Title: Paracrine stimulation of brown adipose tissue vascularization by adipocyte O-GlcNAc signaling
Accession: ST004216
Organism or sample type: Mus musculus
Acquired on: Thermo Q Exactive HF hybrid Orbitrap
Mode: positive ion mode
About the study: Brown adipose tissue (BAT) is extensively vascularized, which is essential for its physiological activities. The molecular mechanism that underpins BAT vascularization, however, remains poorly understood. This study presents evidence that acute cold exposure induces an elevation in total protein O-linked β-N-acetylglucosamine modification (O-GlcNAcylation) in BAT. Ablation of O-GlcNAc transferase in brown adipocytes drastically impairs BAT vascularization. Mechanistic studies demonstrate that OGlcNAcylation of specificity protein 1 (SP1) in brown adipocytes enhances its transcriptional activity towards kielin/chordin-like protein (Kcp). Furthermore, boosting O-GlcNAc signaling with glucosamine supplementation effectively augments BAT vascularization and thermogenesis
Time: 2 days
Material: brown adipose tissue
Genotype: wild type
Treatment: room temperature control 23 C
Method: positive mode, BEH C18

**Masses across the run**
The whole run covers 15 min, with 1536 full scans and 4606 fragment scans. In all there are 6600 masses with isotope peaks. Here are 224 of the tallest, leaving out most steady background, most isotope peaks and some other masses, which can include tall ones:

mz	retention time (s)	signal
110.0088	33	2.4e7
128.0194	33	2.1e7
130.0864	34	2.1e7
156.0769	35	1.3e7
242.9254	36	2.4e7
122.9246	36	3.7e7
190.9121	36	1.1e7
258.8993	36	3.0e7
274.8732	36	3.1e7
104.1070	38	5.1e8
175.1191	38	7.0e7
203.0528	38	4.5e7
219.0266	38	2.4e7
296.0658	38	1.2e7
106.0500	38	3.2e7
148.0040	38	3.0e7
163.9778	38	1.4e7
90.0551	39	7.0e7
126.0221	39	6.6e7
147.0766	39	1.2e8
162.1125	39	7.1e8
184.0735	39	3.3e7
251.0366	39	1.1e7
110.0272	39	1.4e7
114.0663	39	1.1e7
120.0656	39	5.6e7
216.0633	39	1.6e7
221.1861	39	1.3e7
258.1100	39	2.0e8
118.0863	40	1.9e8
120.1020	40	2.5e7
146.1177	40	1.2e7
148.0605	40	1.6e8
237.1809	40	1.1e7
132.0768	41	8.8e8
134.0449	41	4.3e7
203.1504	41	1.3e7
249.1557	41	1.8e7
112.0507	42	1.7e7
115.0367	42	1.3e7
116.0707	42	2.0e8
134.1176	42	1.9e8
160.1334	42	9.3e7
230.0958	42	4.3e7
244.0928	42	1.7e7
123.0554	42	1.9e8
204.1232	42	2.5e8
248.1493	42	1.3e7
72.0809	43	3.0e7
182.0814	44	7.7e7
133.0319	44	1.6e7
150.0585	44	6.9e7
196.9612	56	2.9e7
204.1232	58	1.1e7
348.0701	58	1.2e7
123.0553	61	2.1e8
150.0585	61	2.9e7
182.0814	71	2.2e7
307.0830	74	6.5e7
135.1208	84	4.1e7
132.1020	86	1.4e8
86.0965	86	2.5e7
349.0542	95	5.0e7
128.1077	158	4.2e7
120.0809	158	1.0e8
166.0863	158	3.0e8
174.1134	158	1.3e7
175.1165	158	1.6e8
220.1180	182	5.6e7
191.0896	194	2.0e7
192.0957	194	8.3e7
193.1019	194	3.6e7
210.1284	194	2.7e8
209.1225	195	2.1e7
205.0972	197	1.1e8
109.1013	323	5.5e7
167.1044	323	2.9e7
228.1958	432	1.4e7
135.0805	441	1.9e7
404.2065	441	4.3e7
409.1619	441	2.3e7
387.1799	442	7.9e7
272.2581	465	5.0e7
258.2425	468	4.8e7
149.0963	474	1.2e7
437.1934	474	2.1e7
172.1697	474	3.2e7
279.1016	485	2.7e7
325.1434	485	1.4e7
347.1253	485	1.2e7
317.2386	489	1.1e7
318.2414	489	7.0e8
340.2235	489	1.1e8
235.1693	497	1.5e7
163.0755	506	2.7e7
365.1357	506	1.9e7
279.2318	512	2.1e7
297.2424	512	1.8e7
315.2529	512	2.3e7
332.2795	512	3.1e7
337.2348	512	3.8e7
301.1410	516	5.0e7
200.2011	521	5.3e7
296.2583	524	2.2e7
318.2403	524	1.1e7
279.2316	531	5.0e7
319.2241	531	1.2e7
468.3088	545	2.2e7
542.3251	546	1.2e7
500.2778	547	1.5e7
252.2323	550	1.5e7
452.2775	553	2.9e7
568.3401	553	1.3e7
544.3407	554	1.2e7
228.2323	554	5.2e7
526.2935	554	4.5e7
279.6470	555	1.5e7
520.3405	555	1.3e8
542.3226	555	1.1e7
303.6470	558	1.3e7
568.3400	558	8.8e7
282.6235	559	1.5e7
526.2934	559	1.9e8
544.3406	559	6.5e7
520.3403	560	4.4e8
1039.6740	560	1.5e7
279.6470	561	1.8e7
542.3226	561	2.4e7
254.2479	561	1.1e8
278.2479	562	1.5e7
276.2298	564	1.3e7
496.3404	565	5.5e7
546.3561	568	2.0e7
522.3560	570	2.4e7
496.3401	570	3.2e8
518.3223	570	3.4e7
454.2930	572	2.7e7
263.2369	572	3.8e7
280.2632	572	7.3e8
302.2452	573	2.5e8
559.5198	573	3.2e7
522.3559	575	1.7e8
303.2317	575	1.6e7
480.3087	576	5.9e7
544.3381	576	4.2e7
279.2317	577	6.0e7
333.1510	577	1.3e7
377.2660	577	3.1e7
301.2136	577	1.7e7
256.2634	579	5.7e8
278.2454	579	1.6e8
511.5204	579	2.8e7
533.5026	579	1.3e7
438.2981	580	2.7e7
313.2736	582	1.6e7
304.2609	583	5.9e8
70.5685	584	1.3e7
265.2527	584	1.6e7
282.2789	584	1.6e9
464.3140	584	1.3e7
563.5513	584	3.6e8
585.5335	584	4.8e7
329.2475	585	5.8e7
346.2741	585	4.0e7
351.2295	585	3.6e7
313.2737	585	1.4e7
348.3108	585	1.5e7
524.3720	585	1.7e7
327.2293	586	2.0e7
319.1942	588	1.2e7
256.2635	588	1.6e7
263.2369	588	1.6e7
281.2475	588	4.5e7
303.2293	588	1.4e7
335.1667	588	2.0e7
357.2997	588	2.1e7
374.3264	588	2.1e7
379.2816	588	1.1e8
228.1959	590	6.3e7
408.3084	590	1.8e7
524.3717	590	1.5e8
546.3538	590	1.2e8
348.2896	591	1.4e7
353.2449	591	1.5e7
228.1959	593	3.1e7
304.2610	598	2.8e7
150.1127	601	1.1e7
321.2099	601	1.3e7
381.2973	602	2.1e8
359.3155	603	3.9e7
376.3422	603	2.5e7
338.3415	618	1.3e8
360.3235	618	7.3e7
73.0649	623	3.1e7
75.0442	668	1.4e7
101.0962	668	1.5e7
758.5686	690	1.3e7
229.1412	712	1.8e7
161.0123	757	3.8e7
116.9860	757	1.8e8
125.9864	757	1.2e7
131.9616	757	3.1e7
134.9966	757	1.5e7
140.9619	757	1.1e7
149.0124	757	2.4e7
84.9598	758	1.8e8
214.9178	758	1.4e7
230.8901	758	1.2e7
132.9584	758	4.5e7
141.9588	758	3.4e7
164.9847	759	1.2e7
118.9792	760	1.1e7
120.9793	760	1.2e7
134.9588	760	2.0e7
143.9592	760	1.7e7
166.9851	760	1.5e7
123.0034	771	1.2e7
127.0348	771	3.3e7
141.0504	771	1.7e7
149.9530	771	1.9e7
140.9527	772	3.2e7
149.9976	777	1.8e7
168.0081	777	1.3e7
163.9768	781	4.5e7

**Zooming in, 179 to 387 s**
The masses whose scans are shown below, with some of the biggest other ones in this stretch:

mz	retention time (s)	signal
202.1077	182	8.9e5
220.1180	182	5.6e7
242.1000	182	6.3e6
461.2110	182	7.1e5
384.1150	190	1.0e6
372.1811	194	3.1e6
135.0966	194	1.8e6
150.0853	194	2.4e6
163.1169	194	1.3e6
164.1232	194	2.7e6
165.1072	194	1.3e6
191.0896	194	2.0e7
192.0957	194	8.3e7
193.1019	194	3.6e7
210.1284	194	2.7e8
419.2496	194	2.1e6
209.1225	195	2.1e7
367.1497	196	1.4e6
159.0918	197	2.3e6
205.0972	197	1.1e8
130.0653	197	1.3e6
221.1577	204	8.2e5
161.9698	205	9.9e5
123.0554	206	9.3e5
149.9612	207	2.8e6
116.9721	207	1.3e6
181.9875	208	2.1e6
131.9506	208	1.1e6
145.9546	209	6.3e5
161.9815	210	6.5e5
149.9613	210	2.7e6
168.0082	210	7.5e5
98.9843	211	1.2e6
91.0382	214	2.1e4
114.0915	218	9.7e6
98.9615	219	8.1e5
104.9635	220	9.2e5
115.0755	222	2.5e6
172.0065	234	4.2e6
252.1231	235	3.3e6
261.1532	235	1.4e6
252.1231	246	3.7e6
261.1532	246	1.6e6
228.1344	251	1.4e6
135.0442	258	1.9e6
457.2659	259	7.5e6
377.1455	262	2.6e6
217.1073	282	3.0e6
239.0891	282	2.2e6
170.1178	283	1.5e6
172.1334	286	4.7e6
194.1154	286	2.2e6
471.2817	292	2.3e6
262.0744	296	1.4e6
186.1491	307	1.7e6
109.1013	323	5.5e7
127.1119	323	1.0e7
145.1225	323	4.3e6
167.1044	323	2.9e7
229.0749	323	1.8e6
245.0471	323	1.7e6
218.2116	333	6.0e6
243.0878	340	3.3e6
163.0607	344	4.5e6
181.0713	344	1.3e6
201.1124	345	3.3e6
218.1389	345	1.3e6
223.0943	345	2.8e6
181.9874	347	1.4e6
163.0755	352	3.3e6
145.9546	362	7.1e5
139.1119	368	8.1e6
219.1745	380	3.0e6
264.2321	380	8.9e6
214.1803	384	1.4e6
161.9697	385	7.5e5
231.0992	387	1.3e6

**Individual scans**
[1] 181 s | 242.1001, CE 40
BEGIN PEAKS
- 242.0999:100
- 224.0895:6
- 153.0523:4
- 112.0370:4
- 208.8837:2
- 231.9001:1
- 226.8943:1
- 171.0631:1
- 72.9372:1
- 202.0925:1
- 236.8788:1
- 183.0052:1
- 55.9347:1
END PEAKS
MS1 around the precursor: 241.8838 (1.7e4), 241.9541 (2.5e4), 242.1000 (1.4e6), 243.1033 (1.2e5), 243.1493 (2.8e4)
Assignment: [M+Na]+ of C9H17NO5; best candidate, uncertain: pantothenic acid, CC(C)(CO)C(O)C(=O)NCCC(=O)O. Estimated probability 0.68. Likely class: Organooxygen compounds.
Possible structures for C9H17NO5 [M+Na]+ (probability):
- pantothenic acid, CC(C)(CO)C(O)C(=O)NCCC(=O)O (0.68)
- CC(C)(CO)C(O)C(=O)OCCC(N)=O (0.04)
- other (0.28)
Peak assignments:
- 242.0999 = C9H17NNaO5+ precursor
- 224.0895 = C9H15NNaO4+ (loss of H2O)
- 171.0631 = C6H12NaO4+ (loss of C3H5NO)
- 153.0523 = C6H10NaO3+ (loss of C3H7NO2)
- 112.0370 = C3H7NNaO2+ (loss of C6H10O3)

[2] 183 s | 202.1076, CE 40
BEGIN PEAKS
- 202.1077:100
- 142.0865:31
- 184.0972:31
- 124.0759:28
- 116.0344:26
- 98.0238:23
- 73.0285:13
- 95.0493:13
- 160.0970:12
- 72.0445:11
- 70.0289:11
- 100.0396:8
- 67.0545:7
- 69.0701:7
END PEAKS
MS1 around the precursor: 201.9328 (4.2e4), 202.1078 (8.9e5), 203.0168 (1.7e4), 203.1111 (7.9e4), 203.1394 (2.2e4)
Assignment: Ion formula C9H16NO4+; adduct and structure open. Estimated probability 1.00.
Peak assignments:
- 202.1077 = C9H16NO4+ precursor
- 184.0972 = C9H14NO3+ (loss of H2O)
- 160.0970 = C7H14NO3+ (loss of C2H2O)
- 142.0865 = C7H12NO2+ (loss of C2H4O2)
- 124.0759 = C7H10NO+ (loss of C2H6O3)
- 116.0344 = C4H6NO3+ (loss of C5H10O)
- 100.0396 = C4H6NO2+ (loss of C5H10O2)
- 98.0238 = C4H4NO2+ (loss of C5H12O2)
- 95.0493 = C6H7O+ (loss of C3H9NO3)
- 73.0285 = C3H5O2+ (loss of C6H11NO2)
- 72.0445 = C3H6NO+ (loss of C6H10O3)
- 70.0289 = C3H4NO+ (loss of C6H12O3)
- 69.0701 = C5H9+ (loss of C4H7NO4)
- 67.0545 = C5H7+ (loss of C4H9NO4)

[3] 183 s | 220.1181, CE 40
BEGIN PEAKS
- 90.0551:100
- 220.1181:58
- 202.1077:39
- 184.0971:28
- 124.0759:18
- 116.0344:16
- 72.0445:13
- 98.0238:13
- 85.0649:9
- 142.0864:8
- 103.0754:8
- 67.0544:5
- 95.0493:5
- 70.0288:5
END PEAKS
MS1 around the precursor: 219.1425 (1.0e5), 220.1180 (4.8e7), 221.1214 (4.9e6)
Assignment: Appears at about the same time as scan 1, and the two masses fit one molecule, C9H17NO5, as [M+Na]+ there and [M+H]+ here. Neutral formula C9H17NO5 ([M+H]+); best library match pantothenic acid, SMILES OCC(C)(C)C(O)C(=O)NCCC(=O)O. Compound class: Organooxygen compounds.
Peak assignments:
- 220.1181 = C9H18NO5+ precursor
- 202.1077 = C9H16NO4+ (loss of H2O)
- 184.0971 = C9H14NO3+ (loss of 2 H2O)
- 142.0864 = C7H12NO2+ (loss of C2H6O3)
- 124.0759 = C7H10NO+
- 116.0344 = C4H6NO3+ (loss of C5H12O2)
- 103.0754 = C5H11O2+ (loss of C4H7NO3)
- 98.0238 = C4H4NO2+
- 95.0493 = C6H7O+
- 90.0551 = C3H8NO2+ (loss of C6H10O3)
- 85.0649 = C5H9O+ (loss of C4H9NO4)
- 72.0445 = C3H6NO+ (loss of C6H12O4)
- 70.0288 = C3H4NO+ (loss of C6H14O4)
- 67.0544 = C5H7+ (loss of C4H11NO5)

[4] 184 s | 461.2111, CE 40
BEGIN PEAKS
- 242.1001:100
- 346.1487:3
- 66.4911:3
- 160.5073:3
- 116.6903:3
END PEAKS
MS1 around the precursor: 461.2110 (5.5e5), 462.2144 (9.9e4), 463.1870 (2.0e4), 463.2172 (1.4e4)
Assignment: Appears at about the same time as scan 3, and together they fit one molecule, C9H17NO5, as [M+H]+ there and [2M+Na]+ here. [2M+Na]+ of C9H17NO5; best candidate, uncertain: pantothenic acid, CC(C)(CO)C(O)C(=O)NCCC(=O)O. Another ion of the same compound would help confirm this. Estimated probability 0.67.
Peak assignments:
- 242.1001 = C9H17NNaO5+

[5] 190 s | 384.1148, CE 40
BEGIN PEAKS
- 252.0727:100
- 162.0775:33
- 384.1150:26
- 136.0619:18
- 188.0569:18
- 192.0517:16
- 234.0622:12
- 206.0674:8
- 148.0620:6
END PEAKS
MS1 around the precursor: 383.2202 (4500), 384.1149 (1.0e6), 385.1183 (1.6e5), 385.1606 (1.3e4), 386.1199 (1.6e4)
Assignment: Level 2: S-N6-succinyladenosine | C14H17N5O8 | [M+H]+ | O=C(O)CC(Nc1ncnc2c1ncn2C1OC(CO)C(O)C1O)C(=O)O. Belongs to Purine nucleosides.
Peak assignments:
- 384.1150 = C14H18N5O8+ precursor
- 252.0727 = C9H10N5O4+ (loss of C5H8O4)
- 206.0674 = C8H8N5O2+ (loss of C6H10O6)
- 192.0517 = C7H6N5O2+ (loss of C7H12O6)
- 188.0569 = C8H6N5O+ (loss of C6H12O7)
- 162.0775 = C7H8N5+
- 148.0620 = C6H6N5+
- 136.0619 = C5H6N5+ protonated adenine

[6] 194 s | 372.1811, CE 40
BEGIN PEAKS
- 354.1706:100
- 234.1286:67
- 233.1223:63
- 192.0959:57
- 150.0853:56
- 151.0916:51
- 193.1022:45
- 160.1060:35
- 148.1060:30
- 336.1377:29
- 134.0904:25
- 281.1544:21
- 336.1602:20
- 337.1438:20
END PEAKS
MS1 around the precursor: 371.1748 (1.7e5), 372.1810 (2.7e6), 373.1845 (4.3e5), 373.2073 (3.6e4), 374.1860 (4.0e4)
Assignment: Losses from the precursor: H2O to 354.1706, H2O + NH3 to 337.1438, 2 H2O to 336.1602. No confident formula. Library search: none.

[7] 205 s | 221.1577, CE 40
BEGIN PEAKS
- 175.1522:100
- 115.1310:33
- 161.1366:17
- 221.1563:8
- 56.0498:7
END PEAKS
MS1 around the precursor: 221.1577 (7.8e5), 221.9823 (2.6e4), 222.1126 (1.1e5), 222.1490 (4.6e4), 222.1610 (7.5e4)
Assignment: Losses from the precursor: CH2O2 to 175.1522, C2H4O2 to 161.1366. No confident formula. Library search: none.

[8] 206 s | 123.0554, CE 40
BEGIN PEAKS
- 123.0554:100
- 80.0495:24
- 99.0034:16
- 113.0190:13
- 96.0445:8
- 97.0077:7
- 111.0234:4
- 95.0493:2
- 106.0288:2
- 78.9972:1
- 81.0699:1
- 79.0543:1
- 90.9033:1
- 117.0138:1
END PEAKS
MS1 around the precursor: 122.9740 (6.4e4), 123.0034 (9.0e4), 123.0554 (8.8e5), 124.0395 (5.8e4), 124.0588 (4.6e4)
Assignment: Likely Nicotinamide, NC(=O)c1cccnc1 (C6H6N2O, [M+H]+).

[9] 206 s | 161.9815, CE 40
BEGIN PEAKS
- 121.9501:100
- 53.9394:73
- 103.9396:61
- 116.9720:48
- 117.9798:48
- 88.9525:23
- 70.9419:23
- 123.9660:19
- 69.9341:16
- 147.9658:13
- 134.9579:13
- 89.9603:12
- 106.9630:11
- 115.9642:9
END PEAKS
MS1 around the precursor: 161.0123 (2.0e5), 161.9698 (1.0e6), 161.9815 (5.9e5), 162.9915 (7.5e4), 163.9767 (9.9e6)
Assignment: Reads as inorganic or metal-containing ion. Estimated probability 0.80. The spectrum may be mixed.

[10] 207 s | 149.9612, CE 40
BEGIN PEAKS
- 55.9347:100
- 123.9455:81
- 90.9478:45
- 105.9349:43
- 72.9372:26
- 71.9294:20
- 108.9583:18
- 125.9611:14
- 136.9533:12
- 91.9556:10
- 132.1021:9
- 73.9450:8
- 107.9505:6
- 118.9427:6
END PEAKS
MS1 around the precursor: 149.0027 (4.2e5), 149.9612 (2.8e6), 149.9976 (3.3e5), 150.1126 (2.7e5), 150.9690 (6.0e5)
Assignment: Reads as inorganic or metal-containing ion. Estimated probability 0.80.

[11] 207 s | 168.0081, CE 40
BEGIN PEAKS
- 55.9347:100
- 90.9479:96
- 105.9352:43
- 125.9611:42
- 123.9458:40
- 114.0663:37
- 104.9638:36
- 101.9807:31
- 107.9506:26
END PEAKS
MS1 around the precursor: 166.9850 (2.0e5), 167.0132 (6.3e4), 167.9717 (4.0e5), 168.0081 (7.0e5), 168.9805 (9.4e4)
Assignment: Reads as inorganic or metal-containing ion. Estimated probability 0.80.

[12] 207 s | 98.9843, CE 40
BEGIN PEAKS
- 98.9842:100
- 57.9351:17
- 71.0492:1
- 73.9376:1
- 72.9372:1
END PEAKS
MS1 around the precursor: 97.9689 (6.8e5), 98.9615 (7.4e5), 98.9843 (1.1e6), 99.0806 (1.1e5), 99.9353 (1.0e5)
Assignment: Reads as inorganic or metal-containing ion. Estimated probability 0.80.

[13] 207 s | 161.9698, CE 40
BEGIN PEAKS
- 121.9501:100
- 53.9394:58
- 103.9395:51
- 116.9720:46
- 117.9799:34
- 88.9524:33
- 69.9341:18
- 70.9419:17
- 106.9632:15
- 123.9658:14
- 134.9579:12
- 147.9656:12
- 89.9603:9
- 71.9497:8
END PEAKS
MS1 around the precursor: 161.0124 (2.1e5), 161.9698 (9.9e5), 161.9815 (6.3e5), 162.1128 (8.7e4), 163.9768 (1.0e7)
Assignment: Reads as inorganic or metal-containing ion. Estimated probability 0.80.

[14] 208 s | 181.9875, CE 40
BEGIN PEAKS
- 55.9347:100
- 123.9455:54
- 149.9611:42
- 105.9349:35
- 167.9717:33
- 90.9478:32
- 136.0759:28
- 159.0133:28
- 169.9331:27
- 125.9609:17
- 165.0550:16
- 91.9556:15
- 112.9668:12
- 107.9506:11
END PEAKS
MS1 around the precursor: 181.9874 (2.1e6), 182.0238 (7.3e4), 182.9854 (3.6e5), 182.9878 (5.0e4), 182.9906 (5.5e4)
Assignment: Reads as inorganic or metal-containing ion. Estimated probability 0.80.

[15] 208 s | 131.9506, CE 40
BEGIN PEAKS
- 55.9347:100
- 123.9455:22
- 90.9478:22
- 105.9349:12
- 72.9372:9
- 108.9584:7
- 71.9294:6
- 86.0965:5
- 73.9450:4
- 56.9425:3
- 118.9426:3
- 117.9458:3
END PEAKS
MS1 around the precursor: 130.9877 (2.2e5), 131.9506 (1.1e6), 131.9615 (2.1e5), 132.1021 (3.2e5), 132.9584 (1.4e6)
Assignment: Reads as inorganic or metal-containing ion. Estimated probability 0.80.

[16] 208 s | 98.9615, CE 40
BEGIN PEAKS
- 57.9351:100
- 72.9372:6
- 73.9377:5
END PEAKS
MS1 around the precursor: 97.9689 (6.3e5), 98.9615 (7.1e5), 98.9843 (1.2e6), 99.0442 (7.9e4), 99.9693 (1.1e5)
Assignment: Reads as inorganic or metal-containing ion. Estimated probability 0.80. The spectrum may be mixed.

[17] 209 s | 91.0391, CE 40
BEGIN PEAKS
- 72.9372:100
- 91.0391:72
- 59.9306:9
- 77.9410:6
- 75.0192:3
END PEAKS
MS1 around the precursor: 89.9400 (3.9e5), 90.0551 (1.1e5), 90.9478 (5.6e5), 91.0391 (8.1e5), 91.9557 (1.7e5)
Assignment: Ion C3H7O3+, likely [M+H]+ of C3H6O3; structure open.

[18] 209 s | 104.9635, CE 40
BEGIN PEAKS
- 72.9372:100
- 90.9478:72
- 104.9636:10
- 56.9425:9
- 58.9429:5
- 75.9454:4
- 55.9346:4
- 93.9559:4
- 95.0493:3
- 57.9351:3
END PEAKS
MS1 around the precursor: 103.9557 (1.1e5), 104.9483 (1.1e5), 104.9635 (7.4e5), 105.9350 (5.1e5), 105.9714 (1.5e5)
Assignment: Reads as inorganic or metal-containing ion. Estimated probability 0.80.

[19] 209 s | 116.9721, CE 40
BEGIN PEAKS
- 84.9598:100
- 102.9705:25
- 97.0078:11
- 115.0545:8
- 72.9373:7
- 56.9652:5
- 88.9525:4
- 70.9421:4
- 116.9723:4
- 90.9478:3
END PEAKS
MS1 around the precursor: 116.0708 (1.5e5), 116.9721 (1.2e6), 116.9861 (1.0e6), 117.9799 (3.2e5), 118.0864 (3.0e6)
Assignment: Reads as inorganic or metal-containing ion. Estimated probability 0.80. The spectrum may be mixed.

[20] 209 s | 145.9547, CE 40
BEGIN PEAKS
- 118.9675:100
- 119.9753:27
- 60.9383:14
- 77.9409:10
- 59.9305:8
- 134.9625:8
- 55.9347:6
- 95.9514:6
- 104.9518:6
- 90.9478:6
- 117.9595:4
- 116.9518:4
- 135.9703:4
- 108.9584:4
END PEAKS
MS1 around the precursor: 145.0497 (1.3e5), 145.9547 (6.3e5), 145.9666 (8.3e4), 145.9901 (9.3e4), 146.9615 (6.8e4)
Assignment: Reads as inorganic or metal-containing ion. Estimated probability 0.80.

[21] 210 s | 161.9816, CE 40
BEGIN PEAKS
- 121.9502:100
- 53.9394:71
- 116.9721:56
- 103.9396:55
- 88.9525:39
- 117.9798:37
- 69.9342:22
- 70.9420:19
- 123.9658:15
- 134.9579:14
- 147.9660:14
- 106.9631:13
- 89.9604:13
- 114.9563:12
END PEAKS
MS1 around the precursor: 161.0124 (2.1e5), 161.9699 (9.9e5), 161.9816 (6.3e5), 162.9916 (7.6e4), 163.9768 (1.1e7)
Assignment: Reads as inorganic or metal-containing ion. Estimated probability 0.80. The spectrum may be mixed.

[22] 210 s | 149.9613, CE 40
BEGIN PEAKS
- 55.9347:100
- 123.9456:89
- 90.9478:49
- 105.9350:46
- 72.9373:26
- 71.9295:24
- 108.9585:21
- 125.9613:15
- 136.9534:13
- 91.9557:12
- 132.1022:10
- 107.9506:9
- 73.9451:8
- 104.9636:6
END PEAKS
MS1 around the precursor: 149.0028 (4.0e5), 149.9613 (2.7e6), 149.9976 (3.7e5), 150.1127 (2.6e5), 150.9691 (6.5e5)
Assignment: Reads as inorganic or metal-containing ion. Estimated probability 0.80.

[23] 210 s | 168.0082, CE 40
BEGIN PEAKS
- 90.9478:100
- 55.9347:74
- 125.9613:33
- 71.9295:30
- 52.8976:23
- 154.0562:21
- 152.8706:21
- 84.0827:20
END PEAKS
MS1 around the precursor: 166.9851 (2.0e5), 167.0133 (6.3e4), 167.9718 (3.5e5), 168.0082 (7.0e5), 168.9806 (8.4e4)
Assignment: Reads as inorganic or metal-containing ion. Estimated probability 0.80.

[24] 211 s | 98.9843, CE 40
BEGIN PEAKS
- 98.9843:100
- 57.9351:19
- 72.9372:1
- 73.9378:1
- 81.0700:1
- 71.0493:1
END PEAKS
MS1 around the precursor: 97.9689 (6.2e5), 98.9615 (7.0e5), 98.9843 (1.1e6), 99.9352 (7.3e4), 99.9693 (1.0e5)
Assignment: Reads as inorganic or metal-containing ion. Estimated probability 0.80.

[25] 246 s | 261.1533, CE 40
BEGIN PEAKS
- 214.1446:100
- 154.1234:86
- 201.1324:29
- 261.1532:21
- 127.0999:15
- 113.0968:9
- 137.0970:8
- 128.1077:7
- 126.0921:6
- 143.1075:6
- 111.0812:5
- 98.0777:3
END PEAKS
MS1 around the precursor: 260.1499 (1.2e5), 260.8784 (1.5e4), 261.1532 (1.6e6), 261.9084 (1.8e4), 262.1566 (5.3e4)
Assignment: Losses from the precursor: C2H4O2 to 201.1324. No confident formula. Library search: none.

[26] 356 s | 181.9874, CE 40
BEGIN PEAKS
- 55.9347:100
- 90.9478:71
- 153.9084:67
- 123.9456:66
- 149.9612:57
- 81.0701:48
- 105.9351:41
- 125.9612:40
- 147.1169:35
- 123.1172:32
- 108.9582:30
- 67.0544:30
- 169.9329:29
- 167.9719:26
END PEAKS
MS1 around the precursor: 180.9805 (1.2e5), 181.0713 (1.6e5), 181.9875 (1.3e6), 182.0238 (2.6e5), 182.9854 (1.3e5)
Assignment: Reads as inorganic or metal-containing ion. Estimated probability 0.80.

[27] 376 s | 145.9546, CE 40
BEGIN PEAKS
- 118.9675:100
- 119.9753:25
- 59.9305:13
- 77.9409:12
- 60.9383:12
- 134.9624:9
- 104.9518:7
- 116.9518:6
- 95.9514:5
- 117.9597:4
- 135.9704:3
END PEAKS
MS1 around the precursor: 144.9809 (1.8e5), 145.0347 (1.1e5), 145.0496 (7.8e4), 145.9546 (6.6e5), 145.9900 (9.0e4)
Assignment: Reads as inorganic or metal-containing ion. Estimated probability 0.80.

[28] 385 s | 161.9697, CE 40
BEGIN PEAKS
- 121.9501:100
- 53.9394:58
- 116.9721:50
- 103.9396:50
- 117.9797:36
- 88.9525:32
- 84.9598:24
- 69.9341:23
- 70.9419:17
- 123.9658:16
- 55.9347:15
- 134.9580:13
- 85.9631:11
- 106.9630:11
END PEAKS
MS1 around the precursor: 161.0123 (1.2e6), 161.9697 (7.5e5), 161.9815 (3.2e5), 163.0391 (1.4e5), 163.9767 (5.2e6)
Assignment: Reads as inorganic or metal-containing ion. Estimated probability 0.80.

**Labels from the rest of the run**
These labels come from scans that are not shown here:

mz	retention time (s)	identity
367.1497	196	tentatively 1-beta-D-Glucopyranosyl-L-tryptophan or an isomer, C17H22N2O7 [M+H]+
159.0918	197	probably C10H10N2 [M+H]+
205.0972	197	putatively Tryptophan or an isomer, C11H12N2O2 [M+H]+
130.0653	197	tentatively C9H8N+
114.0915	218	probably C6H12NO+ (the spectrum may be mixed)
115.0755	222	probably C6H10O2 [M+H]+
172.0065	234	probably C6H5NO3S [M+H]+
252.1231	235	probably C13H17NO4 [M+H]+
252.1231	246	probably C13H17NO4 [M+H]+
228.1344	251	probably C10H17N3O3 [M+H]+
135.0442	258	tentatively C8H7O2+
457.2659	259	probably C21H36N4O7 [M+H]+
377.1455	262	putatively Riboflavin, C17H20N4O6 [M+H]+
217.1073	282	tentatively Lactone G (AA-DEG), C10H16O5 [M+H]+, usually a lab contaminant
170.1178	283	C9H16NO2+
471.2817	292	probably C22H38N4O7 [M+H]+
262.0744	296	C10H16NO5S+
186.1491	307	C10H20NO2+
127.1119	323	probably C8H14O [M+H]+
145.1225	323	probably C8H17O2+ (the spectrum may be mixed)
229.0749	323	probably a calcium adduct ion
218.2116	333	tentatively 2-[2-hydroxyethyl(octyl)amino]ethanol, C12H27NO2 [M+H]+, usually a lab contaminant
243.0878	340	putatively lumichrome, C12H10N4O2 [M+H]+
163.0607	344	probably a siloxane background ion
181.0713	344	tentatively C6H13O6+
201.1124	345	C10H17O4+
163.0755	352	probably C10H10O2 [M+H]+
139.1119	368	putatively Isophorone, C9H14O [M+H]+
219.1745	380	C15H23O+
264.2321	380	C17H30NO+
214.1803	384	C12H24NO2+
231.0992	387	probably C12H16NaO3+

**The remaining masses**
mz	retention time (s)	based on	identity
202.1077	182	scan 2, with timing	probably [M+H-H2O]+ of the molecule that gives 220.1180 (putatively pantothenic acid)
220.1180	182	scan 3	putatively pantothenic acid, C9H17NO5 [M+H]+
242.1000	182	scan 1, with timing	probably [M+Na]+ of the molecule that gives 220.1180 (putatively pantothenic acid)
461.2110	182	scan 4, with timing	probably [2M+Na]+ of the molecule that gives 220.1180 (putatively pantothenic acid)
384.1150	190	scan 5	putatively S-N6-succinyladenosine, C14H17N5O8 [M+H]+
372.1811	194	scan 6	unlabelled
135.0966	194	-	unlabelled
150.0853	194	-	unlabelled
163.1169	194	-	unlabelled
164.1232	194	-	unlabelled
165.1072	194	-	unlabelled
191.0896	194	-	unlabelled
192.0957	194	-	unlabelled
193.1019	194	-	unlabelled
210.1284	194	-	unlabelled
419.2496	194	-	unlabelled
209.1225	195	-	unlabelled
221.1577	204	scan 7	unlabelled
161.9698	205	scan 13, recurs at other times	probably an inorganic or metal-containing ion (perhaps background, or a peak's tail)
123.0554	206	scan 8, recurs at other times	likely Nicotinamide, C6H6N2O [M+H]+ (perhaps background, or a peak's tail)
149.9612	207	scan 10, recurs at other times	probably an inorganic or metal-containing ion (perhaps background, or a peak's tail)
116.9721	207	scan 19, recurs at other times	probably an inorganic or metal-containing ion (perhaps background, or a peak's tail)
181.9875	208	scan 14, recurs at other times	probably an inorganic or metal-containing ion (perhaps background, or a peak's tail)
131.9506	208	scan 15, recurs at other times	probably an inorganic or metal-containing ion (perhaps background, or a peak's tail)
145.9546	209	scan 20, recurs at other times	probably an inorganic or metal-containing ion (perhaps background, or a peak's tail)
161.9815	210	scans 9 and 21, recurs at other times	probably an inorganic or metal-containing ion (perhaps background, or a peak's tail)
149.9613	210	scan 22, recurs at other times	probably an inorganic or metal-containing ion (perhaps background, or a peak's tail)
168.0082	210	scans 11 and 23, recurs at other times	probably an inorganic or metal-containing ion (perhaps background, or a peak's tail)
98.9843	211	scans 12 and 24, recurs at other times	probably an inorganic or metal-containing ion (perhaps background, or a peak's tail)
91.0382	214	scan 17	probably C3H6O3 [M+H]+
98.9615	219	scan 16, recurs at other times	probably an inorganic or metal-containing ion (perhaps background, or a peak's tail)
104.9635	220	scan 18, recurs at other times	probably an inorganic or metal-containing ion (perhaps background, or a peak's tail)
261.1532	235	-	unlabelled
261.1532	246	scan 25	unlabelled
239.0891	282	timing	probably [M+Na]+ of the molecule that gives 217.1073 (tentatively Lactone G (AA-DEG)), usually a lab contaminant
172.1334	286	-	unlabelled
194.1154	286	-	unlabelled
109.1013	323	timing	probably [M+H-2H2O]+ of the molecule that gives 145.1225 (C8H16O2)
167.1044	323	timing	probably [M+Na]+ of the molecule that gives 145.1225 (C8H16O2)
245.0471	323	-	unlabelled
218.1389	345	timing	probably [M+NH4]+ of the molecule that gives 201.1124 (C10H16O4)
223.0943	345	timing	probably [M+Na]+ of the molecule that gives 201.1124 (C10H16O4)
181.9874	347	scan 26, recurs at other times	probably an inorganic or metal-containing ion (perhaps background, or a peak's tail)
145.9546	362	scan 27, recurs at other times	probably an inorganic or metal-containing ion (perhaps background, or a peak's tail)
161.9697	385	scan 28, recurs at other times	probably an inorganic or metal-containing ion (perhaps background, or a peak's tail)

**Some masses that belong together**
- At 182 s, 4 masses probably come from one molecule, putatively pantothenic acid (C9H17NO5): 220.1180 [M+H]+, 242.1000 [M+Na]+, 202.1077 [M+H-H2O]+ and 461.2110 [2M+Na]+.
- At 282 s, 2 masses probably come from one molecule, tentatively Lactone G (AA-DEG) (C10H16O5), usually a lab contaminant: 217.1073 [M+H]+ and 239.0891 [M+Na]+.
- At 323 s, 3 masses probably come from one molecule, C8H16O2: 145.1225 [M+H]+, 167.1044 [M+Na]+ and 109.1013 [M+H-2H2O]+.
- At 345 s, 3 masses probably come from one molecule, C10H16O4: 201.1124 [M+H]+, 223.0943 [M+Na]+ and 218.1389 [M+NH4]+.